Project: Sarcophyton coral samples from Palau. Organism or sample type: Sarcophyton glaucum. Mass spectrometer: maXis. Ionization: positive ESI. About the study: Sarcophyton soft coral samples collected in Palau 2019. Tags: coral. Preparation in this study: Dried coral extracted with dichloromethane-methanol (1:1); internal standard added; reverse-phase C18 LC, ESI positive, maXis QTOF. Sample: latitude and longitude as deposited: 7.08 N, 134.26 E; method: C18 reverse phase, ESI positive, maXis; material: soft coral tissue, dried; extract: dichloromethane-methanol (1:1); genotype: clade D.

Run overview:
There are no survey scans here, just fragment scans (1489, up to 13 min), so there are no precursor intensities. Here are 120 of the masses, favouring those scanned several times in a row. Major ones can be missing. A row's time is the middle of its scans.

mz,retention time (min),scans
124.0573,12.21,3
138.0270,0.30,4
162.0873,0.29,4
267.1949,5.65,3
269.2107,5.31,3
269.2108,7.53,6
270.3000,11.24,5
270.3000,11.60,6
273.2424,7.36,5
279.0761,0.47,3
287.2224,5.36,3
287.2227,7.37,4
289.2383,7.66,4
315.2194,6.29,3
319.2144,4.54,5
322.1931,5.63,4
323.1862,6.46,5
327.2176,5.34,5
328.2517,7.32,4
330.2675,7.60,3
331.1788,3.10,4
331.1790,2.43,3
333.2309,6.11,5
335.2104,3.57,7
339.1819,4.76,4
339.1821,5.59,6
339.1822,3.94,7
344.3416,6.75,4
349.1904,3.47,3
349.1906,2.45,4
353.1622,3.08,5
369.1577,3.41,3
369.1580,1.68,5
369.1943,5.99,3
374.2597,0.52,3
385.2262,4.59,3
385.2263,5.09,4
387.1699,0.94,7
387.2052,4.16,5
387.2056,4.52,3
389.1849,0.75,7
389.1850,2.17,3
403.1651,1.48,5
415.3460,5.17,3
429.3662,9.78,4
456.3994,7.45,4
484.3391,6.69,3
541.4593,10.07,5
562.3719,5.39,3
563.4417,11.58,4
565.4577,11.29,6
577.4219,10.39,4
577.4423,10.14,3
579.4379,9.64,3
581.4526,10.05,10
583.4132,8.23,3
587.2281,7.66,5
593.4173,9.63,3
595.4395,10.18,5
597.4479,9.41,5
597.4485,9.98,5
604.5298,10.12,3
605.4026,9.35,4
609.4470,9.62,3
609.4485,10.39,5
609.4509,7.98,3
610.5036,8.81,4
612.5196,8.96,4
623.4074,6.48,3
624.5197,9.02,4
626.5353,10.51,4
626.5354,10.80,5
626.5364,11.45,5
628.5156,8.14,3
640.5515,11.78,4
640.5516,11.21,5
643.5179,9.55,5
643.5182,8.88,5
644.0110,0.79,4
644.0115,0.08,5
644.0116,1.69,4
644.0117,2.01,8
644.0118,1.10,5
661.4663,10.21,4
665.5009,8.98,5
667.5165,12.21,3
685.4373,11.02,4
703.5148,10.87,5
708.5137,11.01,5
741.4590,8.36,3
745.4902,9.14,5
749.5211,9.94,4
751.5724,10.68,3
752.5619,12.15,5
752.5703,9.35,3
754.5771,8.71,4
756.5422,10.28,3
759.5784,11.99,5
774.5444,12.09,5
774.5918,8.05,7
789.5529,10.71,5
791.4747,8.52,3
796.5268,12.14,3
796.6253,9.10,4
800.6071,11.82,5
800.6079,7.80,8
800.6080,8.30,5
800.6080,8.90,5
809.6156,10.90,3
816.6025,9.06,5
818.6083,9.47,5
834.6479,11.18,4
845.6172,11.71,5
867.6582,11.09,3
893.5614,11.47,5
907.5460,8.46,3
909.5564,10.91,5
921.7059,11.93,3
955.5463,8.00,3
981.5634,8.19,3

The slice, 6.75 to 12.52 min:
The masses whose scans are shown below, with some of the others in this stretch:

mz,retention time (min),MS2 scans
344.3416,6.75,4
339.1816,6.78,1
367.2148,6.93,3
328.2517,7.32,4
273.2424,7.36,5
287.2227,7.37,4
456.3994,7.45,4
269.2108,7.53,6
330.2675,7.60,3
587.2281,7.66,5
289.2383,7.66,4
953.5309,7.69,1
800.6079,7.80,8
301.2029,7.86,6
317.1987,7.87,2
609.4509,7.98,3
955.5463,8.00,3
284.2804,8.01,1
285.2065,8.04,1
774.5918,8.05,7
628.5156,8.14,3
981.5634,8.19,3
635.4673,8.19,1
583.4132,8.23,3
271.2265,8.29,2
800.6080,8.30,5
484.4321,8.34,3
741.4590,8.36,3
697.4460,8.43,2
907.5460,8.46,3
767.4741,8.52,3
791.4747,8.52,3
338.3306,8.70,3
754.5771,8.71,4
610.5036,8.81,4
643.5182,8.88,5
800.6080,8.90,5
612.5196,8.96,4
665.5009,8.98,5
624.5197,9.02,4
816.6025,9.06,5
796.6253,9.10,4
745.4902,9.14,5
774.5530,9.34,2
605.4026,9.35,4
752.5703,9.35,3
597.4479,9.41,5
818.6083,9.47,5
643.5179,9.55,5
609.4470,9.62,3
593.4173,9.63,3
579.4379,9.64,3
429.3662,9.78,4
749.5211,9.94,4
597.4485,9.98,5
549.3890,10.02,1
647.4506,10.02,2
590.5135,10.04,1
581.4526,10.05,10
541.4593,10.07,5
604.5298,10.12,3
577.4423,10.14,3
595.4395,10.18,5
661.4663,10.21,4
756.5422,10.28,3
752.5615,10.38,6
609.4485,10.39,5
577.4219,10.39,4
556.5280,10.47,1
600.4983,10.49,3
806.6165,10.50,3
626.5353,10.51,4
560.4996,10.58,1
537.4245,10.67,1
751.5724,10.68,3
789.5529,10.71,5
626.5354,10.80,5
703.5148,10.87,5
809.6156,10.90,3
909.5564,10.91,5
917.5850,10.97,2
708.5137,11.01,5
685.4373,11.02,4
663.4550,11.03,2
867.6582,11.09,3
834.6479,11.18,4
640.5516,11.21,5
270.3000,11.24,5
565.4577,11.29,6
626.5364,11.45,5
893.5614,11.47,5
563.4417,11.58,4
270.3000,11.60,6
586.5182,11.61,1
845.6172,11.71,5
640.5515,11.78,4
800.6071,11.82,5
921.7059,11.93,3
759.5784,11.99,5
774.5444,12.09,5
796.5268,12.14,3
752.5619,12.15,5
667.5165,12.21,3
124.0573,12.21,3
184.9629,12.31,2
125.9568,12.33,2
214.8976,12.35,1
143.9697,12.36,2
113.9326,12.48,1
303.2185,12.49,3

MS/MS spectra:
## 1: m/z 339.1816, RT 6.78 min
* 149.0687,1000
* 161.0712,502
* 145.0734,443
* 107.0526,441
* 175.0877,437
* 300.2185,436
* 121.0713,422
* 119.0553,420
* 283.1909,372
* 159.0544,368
No formula scored well. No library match.

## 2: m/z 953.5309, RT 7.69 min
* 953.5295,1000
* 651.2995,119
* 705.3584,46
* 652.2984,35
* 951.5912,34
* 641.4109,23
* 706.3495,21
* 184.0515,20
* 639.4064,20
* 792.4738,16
No formula scored well. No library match.

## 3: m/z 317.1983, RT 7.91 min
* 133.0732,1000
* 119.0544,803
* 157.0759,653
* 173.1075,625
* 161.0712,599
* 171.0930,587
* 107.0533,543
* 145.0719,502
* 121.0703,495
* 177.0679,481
By mass alone: 173.1075 C11H13N2+, 157.0759 C10H9N2+. No formula scored well. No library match.

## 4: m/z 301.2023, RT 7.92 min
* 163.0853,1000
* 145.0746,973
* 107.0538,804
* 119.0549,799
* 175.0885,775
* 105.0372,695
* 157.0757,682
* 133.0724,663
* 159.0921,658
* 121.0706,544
By mass alone: 157.0757 C10H9N2+. No formula scored well. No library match.

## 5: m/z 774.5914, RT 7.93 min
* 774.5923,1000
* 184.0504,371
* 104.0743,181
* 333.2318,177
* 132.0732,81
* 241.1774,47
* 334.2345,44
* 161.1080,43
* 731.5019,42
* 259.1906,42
No formula scored well. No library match.

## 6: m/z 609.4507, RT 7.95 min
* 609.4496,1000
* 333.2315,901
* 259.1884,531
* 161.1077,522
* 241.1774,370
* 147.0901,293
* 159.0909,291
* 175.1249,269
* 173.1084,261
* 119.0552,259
By mass alone: 161.1077 C10H13N2+. No formula scored well. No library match.

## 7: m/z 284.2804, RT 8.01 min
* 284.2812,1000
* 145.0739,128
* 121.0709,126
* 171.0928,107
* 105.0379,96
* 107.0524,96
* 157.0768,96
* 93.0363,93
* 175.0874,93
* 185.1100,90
No formula scored well. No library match.

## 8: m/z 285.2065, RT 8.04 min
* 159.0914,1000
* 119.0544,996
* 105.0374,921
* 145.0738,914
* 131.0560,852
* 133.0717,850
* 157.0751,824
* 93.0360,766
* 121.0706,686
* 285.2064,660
No formula scored well. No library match.

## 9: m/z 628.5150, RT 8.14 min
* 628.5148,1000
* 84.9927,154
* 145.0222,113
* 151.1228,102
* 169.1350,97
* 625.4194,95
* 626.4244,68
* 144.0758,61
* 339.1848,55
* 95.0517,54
By mass alone: 151.1228 C9H15N2+. No formula scored well. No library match.

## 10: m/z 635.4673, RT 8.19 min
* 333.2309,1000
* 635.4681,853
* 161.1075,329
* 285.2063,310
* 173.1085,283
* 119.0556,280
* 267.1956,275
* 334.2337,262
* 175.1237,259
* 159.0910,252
By mass alone: 161.1075 C10H13N2+. No formula scored well. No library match.

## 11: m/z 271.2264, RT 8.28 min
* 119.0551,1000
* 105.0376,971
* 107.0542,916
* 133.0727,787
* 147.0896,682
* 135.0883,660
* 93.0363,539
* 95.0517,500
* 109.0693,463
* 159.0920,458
No formula scored well. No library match.

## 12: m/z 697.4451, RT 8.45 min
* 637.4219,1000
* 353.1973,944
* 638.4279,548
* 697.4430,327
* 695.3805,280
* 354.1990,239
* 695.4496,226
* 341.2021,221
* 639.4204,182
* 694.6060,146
Precursor loses C2H4O2 to 637.4219. No formula scored well. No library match.

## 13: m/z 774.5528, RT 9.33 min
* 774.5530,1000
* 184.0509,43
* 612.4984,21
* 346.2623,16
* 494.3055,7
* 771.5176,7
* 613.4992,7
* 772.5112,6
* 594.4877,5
Precursor loses C6H10O5 to 612.4984, C6H12O6 to 594.4877. No formula scored well. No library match.

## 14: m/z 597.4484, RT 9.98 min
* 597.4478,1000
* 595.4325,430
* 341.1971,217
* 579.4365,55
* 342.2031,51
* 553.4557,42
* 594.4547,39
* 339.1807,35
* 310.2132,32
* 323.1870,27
Ion C33H61N2O7+; neutral C33H60N2O7, RDBE 5; structure open.
Fragment ions: 339.1807 C18H27O6+ | 341.1971 C18H29O6+ | 553.4557 C32H61N2O5+ | 579.4365 C33H59N2O6+ | 597.4478 C33H61N2O7+ precursor

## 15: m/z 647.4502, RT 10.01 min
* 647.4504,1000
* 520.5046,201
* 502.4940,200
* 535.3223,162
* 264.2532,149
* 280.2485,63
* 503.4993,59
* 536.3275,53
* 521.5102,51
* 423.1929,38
Tentative composition C36H64NaO8+. A better scan would help confirm this.

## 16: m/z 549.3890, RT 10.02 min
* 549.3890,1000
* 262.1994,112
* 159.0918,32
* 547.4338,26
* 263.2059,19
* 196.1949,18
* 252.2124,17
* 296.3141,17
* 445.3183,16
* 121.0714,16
No formula scored well. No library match.

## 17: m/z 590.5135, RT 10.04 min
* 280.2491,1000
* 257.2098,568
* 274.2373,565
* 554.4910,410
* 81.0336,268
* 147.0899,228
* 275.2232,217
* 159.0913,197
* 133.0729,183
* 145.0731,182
Precursor loses 2 H2O to 554.4910. By mass alone: 81.0336 C5H5O+. No formula scored well. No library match.

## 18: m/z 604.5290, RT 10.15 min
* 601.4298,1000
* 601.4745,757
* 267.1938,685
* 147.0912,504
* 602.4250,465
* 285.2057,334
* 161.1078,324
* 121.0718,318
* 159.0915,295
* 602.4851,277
By mass alone: 161.1078 C10H13N2+. No formula scored well. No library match.

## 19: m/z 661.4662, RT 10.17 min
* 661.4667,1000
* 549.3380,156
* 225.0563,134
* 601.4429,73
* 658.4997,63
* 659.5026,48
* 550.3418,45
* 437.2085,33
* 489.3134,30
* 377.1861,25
Tentative composition C37H66NaO8+.

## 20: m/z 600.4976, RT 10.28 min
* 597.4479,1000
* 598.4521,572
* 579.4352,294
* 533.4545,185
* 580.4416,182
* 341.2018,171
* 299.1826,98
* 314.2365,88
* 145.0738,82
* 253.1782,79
No formula scored well. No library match.

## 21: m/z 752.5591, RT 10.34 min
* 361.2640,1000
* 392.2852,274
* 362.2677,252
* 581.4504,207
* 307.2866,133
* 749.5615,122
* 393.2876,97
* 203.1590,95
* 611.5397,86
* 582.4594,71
Tentative composition C43H79NO7P+. A better scan would help confirm this.

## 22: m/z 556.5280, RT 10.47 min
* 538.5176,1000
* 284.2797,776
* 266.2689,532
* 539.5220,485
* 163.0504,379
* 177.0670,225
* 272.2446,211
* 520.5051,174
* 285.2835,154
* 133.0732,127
Precursor loses H2O to 538.5176, 2 H2O to 520.5051. No formula scored well. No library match.

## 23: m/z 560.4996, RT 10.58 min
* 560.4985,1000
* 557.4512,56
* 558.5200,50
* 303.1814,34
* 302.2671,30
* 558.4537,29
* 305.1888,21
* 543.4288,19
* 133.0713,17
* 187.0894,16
No formula scored well. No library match.

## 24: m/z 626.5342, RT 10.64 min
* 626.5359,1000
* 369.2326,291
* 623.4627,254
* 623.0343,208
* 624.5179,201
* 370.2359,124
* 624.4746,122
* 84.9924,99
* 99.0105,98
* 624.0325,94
No formula scored well. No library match.

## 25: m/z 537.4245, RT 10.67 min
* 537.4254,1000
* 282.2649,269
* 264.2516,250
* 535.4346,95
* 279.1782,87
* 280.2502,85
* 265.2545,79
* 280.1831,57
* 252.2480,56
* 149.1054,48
No formula scored well. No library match.

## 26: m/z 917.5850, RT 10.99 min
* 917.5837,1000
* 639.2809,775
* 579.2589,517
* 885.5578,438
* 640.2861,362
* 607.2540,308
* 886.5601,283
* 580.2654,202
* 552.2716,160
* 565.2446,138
Precursor loses CH4O to 885.5578. No formula scored well. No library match.

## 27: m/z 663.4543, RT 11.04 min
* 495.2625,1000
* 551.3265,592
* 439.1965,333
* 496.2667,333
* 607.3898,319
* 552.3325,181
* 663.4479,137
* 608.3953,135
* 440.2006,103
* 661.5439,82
The ion is C42H64O4P+. A better scan would help confirm this.

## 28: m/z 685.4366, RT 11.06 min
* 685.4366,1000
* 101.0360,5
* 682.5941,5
[M+Na]+ of C42H63O4P, probably Tris(2,4-di-tert-butylphenyl)phosphate, CC(C)(C)c1ccc(OP(=O)(Oc2ccc(C(C)(C)C)cc2C(C)(C)C)Oc2ccc(C(C)(C)C)cc2C(C)(C)C)c(C(C)(C)C)c1. Likely class: Organic phosphoric acids and derivatives. Another ion of the same compound would help confirm this.

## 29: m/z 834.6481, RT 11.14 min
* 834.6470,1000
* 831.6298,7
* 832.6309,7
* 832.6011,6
Tentative composition C47H89NNaO9+. Another ion of the same compound would help confirm this.

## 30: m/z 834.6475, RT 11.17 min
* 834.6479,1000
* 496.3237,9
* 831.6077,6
A weak lead: HexCer 41:2;O3, C47H89NO9, [M+Na]+. Another ion of the same compound would help confirm this.
Fragment ions: 496.3237 C25H47NNaO7+ | 834.6479 C47H89NNaO9+ precursor

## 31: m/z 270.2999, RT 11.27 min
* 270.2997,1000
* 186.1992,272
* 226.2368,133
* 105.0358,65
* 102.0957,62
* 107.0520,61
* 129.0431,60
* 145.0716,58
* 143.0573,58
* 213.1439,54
No formula scored well. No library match.

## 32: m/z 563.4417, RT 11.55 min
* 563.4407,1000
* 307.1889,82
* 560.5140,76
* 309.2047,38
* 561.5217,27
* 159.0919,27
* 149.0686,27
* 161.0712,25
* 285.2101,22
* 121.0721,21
No formula scored well. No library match.

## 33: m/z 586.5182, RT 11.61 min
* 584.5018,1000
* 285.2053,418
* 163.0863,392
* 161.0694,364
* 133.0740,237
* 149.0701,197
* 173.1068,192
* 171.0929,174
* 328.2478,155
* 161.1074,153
By mass alone: 173.1068 C11H13N2+, 161.1074 C10H13N2+. No formula scored well. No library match.

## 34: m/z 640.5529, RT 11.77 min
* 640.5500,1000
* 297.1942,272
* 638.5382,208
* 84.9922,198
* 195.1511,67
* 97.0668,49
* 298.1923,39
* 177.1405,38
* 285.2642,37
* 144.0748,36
No formula scored well. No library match.

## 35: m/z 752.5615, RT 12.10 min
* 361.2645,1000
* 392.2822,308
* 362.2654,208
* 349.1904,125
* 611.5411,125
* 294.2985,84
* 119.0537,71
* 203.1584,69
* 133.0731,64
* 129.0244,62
Tentative composition C43H79NO7P+. A better scan would help confirm this.
Fragment ions: 611.5411 C41H71O3+

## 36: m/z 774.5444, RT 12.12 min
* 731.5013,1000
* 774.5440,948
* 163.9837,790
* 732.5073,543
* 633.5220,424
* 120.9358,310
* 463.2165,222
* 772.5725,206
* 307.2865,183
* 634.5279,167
A weak lead: PE O-38:5, C43H78NO7P, [M+Na]+. Another ion of the same compound would help confirm this.
Fragment ions: 731.5013 C41H73NaO7P+ | 732.5073 C41H74NaO7P+• | 774.5440 C43H78NNaO7P+ precursor

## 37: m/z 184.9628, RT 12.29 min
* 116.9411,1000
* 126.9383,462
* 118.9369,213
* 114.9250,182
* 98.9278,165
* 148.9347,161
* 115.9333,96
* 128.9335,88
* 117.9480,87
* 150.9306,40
Reads as inorganic or metal-containing ion.

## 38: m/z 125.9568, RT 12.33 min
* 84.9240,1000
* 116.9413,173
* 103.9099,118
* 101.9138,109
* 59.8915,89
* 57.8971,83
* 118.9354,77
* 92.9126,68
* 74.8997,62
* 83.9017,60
Reads as inorganic or metal-containing ion.

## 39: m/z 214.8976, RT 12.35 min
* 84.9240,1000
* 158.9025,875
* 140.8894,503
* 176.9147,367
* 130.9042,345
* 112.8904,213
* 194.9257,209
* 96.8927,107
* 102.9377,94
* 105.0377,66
Reads as inorganic or metal-containing ion.

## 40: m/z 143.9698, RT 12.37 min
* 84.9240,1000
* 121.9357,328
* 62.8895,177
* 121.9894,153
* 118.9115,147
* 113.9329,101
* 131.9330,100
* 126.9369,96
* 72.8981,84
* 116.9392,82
Reads as inorganic or metal-containing ion.

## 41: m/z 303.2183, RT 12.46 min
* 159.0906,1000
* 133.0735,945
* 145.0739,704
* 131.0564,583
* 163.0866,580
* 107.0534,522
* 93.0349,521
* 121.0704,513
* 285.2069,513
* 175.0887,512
Precursor loses H2O to 285.2069. No formula scored well. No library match.

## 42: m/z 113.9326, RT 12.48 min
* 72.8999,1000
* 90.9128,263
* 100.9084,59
Reads as inorganic or metal-containing ion.

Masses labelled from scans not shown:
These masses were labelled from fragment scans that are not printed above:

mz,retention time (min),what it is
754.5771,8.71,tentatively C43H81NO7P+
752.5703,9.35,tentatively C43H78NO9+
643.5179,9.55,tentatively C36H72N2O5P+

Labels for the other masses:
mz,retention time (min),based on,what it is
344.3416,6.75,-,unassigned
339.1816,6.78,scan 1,unassigned
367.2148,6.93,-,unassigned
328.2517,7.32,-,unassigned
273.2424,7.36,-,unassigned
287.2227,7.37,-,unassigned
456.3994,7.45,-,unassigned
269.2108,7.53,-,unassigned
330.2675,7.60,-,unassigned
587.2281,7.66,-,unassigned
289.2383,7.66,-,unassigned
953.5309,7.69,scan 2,unassigned
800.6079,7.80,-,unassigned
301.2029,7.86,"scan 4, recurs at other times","unassigned (perhaps background, or a peak's tail)"
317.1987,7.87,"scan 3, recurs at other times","unassigned (perhaps background, or a peak's tail)"
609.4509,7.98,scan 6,unassigned
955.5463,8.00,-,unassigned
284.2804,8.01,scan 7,unassigned
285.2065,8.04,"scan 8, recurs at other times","unassigned (perhaps background, or a peak's tail)"
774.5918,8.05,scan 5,unassigned
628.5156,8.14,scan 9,unassigned
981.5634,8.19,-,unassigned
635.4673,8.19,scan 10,unassigned
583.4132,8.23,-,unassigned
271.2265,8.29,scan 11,unassigned
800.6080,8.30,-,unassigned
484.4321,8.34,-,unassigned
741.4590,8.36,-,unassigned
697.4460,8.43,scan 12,unassigned
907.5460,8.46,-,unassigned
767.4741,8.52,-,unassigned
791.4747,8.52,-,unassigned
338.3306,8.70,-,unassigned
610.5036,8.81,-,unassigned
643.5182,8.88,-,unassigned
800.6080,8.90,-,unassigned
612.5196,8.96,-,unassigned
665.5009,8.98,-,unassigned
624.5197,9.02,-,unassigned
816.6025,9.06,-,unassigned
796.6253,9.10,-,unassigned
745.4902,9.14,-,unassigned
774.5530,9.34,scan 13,unassigned
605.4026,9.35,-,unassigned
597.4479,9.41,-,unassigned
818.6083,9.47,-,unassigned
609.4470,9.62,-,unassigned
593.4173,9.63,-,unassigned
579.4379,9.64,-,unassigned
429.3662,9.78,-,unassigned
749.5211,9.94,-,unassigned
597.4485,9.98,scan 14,C33H61N2O7+
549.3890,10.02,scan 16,unassigned
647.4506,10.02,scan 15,tentatively C36H64NaO8+
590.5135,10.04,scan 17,unassigned
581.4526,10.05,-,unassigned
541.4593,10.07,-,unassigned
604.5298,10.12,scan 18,unassigned
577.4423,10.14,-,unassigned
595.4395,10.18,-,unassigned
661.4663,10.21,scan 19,tentatively C37H66NaO8+
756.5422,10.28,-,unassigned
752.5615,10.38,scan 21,tentatively C43H79NO7P+
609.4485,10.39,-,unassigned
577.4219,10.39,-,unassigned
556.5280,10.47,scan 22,unassigned
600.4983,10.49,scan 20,unassigned
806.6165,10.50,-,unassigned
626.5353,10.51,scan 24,unassigned
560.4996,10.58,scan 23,unassigned
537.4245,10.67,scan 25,unassigned
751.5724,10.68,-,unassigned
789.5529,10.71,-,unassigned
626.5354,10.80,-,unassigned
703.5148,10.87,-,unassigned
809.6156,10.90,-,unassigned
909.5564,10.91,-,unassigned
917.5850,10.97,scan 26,unassigned
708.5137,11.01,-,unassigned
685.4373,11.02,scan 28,"likely Tris(2,4-di-tert-butylphenyl)phosphate, C42H63O4P [M+Na]+, usually a lab contaminant"
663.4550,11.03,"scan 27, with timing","probably [M+H]+ of the molecule that gives 685.4373 (likely Tris(2,4-di-tert-butylphenyl)phosphate), usually a lab contaminant"
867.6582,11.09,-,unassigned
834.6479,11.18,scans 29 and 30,"tentatively HexCer 41:2;O3, C47H89NO9 [M+Na]+"
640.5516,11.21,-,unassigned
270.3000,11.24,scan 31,unassigned
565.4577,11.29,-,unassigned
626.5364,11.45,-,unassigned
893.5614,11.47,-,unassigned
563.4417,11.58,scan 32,unassigned
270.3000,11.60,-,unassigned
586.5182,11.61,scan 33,unassigned
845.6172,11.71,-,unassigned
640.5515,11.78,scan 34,unassigned
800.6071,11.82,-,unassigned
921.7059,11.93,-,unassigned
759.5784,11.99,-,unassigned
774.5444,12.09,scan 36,"tentatively PE O-38:5, C43H78NO7P [M+Na]+"
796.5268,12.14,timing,probably [M+2Na-H]+ of the molecule that gives 774.5444 (tentatively PE O-38:5)
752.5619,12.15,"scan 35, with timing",probably [M+H]+ of the molecule that gives 774.5444 (tentatively PE O-38:5)
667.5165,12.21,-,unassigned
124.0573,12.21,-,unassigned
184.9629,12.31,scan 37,probably an inorganic or metal-containing ion
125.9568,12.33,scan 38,probably an inorganic or metal-containing ion
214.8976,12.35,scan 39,probably an inorganic or metal-containing ion
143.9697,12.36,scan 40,probably an inorganic or metal-containing ion
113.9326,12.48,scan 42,probably an inorganic or metal-containing ion
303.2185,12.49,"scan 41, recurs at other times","unassigned (perhaps background, or a peak's tail)"

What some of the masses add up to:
- At 11.02 min, 2 masses probably come from one molecule, likely Tris(2,4-di-tert-butylphenyl)phosphate (C42H63O4P), usually a lab contaminant: 685.4373 [M+Na]+ and 663.4550 [M+H]+.
- At 12.09 min, 3 masses probably come from one molecule, tentatively PE O-38:5 (C43H78NO7P): 774.5444 [M+Na]+, 752.5619 [M+H]+ and 796.5268 [M+2Na-H]+.